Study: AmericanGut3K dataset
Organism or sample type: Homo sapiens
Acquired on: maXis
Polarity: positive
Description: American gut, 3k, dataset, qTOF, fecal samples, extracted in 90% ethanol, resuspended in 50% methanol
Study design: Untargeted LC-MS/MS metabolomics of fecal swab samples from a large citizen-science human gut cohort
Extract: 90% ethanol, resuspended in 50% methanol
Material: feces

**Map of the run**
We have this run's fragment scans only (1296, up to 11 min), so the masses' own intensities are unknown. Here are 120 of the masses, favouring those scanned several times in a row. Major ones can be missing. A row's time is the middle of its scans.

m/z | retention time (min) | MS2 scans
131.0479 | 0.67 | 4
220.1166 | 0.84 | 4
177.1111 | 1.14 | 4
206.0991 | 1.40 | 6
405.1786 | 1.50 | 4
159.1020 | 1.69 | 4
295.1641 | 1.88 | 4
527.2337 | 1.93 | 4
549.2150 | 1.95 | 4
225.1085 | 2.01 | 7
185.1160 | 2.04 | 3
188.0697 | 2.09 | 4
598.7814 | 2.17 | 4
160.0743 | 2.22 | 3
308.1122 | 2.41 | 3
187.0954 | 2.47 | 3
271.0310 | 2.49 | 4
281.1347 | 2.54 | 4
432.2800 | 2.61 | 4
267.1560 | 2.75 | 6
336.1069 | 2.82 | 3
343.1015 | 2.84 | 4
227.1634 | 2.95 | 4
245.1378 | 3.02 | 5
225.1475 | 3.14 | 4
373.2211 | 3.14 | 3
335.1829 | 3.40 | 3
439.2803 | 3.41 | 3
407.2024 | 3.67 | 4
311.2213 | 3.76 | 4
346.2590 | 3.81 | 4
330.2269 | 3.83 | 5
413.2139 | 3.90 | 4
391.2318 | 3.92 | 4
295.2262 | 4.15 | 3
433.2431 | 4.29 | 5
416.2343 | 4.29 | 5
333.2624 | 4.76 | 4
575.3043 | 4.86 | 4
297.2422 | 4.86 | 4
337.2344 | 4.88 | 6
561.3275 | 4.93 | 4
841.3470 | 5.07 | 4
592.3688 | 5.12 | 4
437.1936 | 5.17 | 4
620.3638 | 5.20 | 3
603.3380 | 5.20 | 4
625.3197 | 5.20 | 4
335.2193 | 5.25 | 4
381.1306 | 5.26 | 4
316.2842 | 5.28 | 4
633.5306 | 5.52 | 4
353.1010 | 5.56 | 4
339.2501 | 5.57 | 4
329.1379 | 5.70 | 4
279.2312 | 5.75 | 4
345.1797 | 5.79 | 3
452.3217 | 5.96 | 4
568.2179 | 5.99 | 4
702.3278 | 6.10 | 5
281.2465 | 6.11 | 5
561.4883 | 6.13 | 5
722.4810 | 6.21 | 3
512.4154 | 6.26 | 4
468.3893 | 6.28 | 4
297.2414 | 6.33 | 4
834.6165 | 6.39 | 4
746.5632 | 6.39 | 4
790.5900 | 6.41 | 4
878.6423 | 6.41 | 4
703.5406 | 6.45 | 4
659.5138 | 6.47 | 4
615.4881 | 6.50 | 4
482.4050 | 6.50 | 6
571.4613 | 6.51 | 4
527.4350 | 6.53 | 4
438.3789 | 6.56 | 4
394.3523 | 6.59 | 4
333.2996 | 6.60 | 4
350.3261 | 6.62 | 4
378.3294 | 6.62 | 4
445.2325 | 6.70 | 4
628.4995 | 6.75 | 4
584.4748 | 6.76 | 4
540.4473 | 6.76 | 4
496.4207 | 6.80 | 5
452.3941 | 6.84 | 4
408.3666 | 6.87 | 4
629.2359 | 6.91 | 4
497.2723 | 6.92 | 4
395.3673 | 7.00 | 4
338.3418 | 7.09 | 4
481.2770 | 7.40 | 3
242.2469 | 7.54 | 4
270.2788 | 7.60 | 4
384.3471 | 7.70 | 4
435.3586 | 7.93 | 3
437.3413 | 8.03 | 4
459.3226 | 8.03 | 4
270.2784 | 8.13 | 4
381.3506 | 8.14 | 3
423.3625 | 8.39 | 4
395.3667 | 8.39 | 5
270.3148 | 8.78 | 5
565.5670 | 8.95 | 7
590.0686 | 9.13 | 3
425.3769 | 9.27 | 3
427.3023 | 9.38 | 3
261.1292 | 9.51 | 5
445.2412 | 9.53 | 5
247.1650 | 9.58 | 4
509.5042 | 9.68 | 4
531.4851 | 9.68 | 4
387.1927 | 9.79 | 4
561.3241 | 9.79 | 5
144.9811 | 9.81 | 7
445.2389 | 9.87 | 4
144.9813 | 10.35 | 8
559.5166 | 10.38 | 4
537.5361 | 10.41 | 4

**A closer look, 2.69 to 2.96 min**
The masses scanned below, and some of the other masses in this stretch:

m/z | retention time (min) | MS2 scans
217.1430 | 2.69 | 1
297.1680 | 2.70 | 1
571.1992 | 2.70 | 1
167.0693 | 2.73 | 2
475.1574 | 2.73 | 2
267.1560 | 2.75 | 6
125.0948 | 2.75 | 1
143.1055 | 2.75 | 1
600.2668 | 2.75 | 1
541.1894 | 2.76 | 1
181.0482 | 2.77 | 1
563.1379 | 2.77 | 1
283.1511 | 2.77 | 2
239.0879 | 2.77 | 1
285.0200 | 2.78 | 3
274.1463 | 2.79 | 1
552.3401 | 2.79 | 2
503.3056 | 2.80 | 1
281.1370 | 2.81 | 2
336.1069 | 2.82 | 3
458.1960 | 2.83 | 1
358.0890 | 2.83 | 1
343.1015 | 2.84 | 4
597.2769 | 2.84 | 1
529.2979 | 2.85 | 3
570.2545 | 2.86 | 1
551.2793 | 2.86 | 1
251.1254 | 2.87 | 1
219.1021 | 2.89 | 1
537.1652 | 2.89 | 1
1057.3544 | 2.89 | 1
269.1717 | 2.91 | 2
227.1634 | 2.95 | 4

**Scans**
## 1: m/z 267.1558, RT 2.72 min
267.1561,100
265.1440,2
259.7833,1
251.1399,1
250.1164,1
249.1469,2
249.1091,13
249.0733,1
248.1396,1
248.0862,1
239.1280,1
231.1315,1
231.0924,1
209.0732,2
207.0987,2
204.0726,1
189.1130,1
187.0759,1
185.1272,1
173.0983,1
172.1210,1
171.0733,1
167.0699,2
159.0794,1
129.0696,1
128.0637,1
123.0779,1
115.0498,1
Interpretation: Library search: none. No formula scored well.

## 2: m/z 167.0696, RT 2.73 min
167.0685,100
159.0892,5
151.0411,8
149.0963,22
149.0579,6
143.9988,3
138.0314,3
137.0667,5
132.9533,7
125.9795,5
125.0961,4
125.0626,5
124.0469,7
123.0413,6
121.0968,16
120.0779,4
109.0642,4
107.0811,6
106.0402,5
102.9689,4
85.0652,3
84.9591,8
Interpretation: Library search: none. No formula scored well. Precursor loses H2O to 149.0579. Small ions: 85.0652 C5H9O+.

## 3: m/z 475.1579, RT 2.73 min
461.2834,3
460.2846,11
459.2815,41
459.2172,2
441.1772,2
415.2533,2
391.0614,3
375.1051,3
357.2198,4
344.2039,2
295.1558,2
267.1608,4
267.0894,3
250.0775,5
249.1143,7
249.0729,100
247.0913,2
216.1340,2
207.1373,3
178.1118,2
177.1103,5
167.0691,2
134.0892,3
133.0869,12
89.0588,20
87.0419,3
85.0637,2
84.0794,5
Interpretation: Tentative composition C22H28NaO10+.
Annotated peaks:
- 249.0729: C11H14NaO5+
- 89.0588: C4H9O2+

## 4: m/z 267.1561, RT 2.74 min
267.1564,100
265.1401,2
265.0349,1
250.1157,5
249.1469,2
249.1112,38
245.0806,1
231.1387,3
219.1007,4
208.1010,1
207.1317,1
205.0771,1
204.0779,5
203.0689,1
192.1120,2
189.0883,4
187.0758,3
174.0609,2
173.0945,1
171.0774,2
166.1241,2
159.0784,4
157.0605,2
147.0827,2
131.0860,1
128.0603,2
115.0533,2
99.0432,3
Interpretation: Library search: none. No formula scored well.

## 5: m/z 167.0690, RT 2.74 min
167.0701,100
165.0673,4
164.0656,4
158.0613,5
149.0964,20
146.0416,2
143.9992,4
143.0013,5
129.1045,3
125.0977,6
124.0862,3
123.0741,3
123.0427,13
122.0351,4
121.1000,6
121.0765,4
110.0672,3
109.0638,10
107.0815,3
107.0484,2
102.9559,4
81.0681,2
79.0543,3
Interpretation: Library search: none. No formula scored well. Precursor loses C2H4O2 to 107.0484, C3H2O3 to 81.0681. Small ions: 79.0543 C6H7+.

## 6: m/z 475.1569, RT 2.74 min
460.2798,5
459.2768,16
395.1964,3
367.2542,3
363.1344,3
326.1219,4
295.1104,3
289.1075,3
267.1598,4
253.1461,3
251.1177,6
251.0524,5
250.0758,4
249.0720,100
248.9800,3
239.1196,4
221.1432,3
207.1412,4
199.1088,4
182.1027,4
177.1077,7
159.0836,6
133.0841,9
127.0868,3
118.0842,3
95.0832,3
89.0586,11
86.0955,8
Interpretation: Tentative composition C22H28NaO10+.
Annotated peaks:
- 251.0524: C10H12NaO6+
- 249.0720: C11H14NaO5+
- 89.0586: C4H9O2+

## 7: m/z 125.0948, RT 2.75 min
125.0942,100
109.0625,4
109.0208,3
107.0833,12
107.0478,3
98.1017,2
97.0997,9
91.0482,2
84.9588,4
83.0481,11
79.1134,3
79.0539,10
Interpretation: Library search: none. No formula scored well. Precursor loses H2O to 107.0833, CO to 97.0997, C3H6 to 83.0481, C2H6O to 79.0539. Small ions: 79.0539 C6H7+.

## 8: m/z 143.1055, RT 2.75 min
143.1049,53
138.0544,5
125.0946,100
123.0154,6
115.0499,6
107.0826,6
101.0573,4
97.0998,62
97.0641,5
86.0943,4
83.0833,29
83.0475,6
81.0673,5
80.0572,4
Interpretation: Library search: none. No formula scored well. Precursor loses H2O to 125.0946, CH2O2 to 97.0998, C2H4O2 to 83.0833.

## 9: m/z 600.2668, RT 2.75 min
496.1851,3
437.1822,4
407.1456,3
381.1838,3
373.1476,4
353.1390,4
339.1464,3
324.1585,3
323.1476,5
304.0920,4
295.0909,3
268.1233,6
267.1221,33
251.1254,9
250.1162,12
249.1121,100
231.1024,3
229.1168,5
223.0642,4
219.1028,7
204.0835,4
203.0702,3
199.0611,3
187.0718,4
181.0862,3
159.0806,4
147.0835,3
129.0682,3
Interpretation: Tentative: Lyoniresinol 9'-glucoside (C28H38O13, [M+NH4]+), COc1cc(C2c3c(cc(OC)c(O)c3OC)CC(CO)C2COC2OC(CO)C(O)C(O)C2O)cc(OC)c1O, or a close isomer. The spectrum does not separate it from COc1cc(C2c3c(cc(OC)c(O)c3OC)CC(COC3OC(CO)C(O)C(O)C3O)C2CO)cc(OC)c1O. (Lignans, neolignans and related compounds / Lignan glycosides).
Annotated peaks:
- 267.1221: C14H19O5+
- 249.1121: C14H17O4+
- 231.1024: C14H15O3+
- 181.0862: C10H13O3+
- 159.0806: C11H11O+

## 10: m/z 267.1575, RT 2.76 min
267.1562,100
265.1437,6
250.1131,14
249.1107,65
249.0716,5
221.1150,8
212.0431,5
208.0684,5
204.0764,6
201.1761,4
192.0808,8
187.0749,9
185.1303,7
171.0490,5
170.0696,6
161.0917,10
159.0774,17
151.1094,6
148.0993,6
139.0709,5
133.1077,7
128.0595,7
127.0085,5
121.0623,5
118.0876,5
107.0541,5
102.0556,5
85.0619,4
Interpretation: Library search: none. No formula scored well. Precursor loses C2H6O to 221.1150. Small ions: 102.0556 C4H8NO2+.

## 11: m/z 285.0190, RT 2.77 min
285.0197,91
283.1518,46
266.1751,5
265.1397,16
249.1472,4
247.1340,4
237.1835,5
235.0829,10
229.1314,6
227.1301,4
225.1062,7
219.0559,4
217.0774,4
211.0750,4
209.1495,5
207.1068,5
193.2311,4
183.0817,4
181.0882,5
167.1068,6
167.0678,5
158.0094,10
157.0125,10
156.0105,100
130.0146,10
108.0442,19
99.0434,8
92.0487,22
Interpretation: [M+H]+ of C10H9ClN4O2S, probably Sulfachloropyridazine, Nc1ccc(S(=O)(=O)Nc2ccc(Cl)nn2)cc1. Likely class: Benzene and substituted derivatives.
Annotated peaks:
- 285.0197: C10H10ClN4O2S+ (precursor)
- 156.0105: C6H6NO2S+ (*S(=O)(=O)c1ccc(N)cc1)
- 108.0442: C6H6NO+
- 99.0434: C5H7O2+
- 92.0487: C6H6N+ (*c1ccc(N)cc1)
Ranked candidates for C10H9ClN4O2S [M+H]+:
- Sulfachloropyridazine, Nc1ccc(S(=O)(=O)Nc2ccc(Cl)nn2)cc1 (74%)
- Sulfaclozine, Nc1ccc(S(=O)(=O)Nc2cncc(Cl)n2)cc1 (15%)
- not listed (11%)

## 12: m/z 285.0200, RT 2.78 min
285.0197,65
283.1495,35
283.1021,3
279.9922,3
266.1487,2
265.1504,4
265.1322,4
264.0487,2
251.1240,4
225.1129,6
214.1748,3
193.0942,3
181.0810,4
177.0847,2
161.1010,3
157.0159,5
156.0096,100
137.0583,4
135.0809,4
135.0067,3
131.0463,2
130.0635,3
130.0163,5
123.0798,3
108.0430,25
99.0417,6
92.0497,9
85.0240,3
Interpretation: [M+H]+ of C10H9ClN4O2S, probably Sulfachloropyridazine, Nc1ccc(S(=O)(=O)Nc2ccc(Cl)nn2)cc1. Likely class: Benzene and substituted derivatives.
Annotated peaks:
- 285.0197: C10H10ClN4O2S+ (precursor)
- 156.0096: C4H4N4OS+•
- 130.0163: C4H5ClN3+ (*Nc1ccc(Cl)nn1)
- 108.0430: C4H4N4+•
- 92.0497: C6H6N+ (*c1ccc(N)cc1)
Ranked candidates for C10H9ClN4O2S [M+H]+:
- Sulfachloropyridazine, Nc1ccc(S(=O)(=O)Nc2ccc(Cl)nn2)cc1 (75%)
- Sulfaclozine, Nc1ccc(S(=O)(=O)Nc2cncc(Cl)n2)cc1 (15%)
- not listed (10%)

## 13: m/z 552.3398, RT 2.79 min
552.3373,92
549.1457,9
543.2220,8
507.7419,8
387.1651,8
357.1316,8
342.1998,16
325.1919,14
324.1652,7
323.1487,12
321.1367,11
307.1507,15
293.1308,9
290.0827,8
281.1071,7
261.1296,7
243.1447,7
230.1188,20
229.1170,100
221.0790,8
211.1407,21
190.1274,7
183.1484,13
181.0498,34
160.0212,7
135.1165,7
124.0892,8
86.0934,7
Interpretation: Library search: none. No formula scored well. Small ions: 135.1165 C10H15+.

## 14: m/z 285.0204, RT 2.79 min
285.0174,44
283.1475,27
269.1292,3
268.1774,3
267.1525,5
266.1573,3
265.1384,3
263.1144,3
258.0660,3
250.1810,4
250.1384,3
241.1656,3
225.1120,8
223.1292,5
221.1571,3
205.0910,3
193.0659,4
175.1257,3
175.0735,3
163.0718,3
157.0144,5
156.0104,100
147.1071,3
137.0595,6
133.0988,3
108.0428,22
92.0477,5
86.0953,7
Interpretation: [M+H]+ of C10H9ClN4O2S, probably Sulfachloropyridazine, Nc1ccc(S(=O)(=O)Nc2ccc(Cl)nn2)cc1. Likely class: Benzene and substituted derivatives.
Annotated peaks:
- 285.0174: C10H10ClN4O2S+ (precursor)
- 156.0104: C6H6NO2S+ (*S(=O)(=O)c1ccc(N)cc1)
- 108.0428: C4H4N4+•
Ranked candidates for C10H9ClN4O2S [M+H]+:
- Sulfachloropyridazine, Nc1ccc(S(=O)(=O)Nc2ccc(Cl)nn2)cc1 (75%)
- Sulfaclozine, Nc1ccc(S(=O)(=O)Nc2cncc(Cl)n2)cc1 (15%)
- not listed (10%)

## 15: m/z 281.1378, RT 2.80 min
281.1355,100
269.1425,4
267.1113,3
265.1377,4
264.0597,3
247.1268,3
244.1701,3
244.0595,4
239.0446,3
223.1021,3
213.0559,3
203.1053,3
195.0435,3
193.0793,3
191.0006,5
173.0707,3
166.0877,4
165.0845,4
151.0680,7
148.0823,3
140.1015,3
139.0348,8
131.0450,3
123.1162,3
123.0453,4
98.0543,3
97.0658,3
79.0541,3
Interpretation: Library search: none. No formula scored well. Small ions: 123.1162 C9H15+, 79.0541 C6H7+.

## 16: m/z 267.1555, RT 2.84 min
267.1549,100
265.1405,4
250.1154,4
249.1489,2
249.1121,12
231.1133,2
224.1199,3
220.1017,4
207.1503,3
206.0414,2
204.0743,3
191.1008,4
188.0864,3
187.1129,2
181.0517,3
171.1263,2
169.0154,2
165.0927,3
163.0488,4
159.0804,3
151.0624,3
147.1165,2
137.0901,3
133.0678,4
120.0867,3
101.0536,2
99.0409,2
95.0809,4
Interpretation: Tentative composition C13H24NaO4+. Another ion of the same compound would help confirm this.

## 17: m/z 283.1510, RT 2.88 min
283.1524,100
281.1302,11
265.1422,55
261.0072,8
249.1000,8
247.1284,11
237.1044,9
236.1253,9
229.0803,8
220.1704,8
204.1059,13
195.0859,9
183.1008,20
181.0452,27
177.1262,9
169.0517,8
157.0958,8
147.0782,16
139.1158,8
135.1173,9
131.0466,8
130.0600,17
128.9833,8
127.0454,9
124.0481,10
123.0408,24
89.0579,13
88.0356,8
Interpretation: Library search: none. No formula scored well. Precursor loses 2 H2O to 247.1284.

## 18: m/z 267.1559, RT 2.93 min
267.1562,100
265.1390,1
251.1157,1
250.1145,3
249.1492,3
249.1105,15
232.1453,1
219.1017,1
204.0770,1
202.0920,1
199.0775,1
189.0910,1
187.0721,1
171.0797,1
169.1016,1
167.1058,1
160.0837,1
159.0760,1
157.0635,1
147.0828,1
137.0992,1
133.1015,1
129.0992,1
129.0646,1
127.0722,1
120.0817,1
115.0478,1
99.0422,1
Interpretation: Tentative composition C13H24NaO4+. Another ion of the same compound would help confirm this.

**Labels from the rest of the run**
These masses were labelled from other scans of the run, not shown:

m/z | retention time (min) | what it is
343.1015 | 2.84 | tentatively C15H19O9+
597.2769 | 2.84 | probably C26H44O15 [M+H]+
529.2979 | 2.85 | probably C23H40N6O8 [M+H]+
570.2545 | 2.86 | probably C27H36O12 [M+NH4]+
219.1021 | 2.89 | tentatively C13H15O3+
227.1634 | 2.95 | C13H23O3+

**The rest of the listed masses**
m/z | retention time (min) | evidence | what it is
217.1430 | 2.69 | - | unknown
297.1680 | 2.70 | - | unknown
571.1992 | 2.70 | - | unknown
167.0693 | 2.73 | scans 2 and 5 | unknown
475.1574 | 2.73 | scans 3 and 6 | tentatively C22H28NaO10+
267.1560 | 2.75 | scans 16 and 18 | tentatively C13H24NaO4+
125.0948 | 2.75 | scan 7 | unknown
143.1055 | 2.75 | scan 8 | unknown
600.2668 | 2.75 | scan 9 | tentatively Lyoniresinol 9'-glucoside or an isomer, C28H38O13 [M+NH4]+
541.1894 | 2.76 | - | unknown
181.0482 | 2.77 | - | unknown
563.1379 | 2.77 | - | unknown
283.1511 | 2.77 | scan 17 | unknown
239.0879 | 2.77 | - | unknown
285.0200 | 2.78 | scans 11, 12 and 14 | likely Sulfachloropyridazine, C10H9ClN4O2S [M+H]+, often an added standard
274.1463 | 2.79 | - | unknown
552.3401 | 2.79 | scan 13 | unknown
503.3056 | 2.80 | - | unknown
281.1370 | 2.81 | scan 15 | unknown
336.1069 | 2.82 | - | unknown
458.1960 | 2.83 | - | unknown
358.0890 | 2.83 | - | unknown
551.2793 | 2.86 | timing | probably [M+Na]+ of the molecule that gives 529.2979 (C23H40N6O8)
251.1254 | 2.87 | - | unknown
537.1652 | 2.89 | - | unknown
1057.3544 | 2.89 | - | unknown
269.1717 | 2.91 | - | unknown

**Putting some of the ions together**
- At 2.85 min, 2 masses probably come from one molecule, C23H40N6O8: 529.2979 [M+H]+ and 551.2793 [M+Na]+.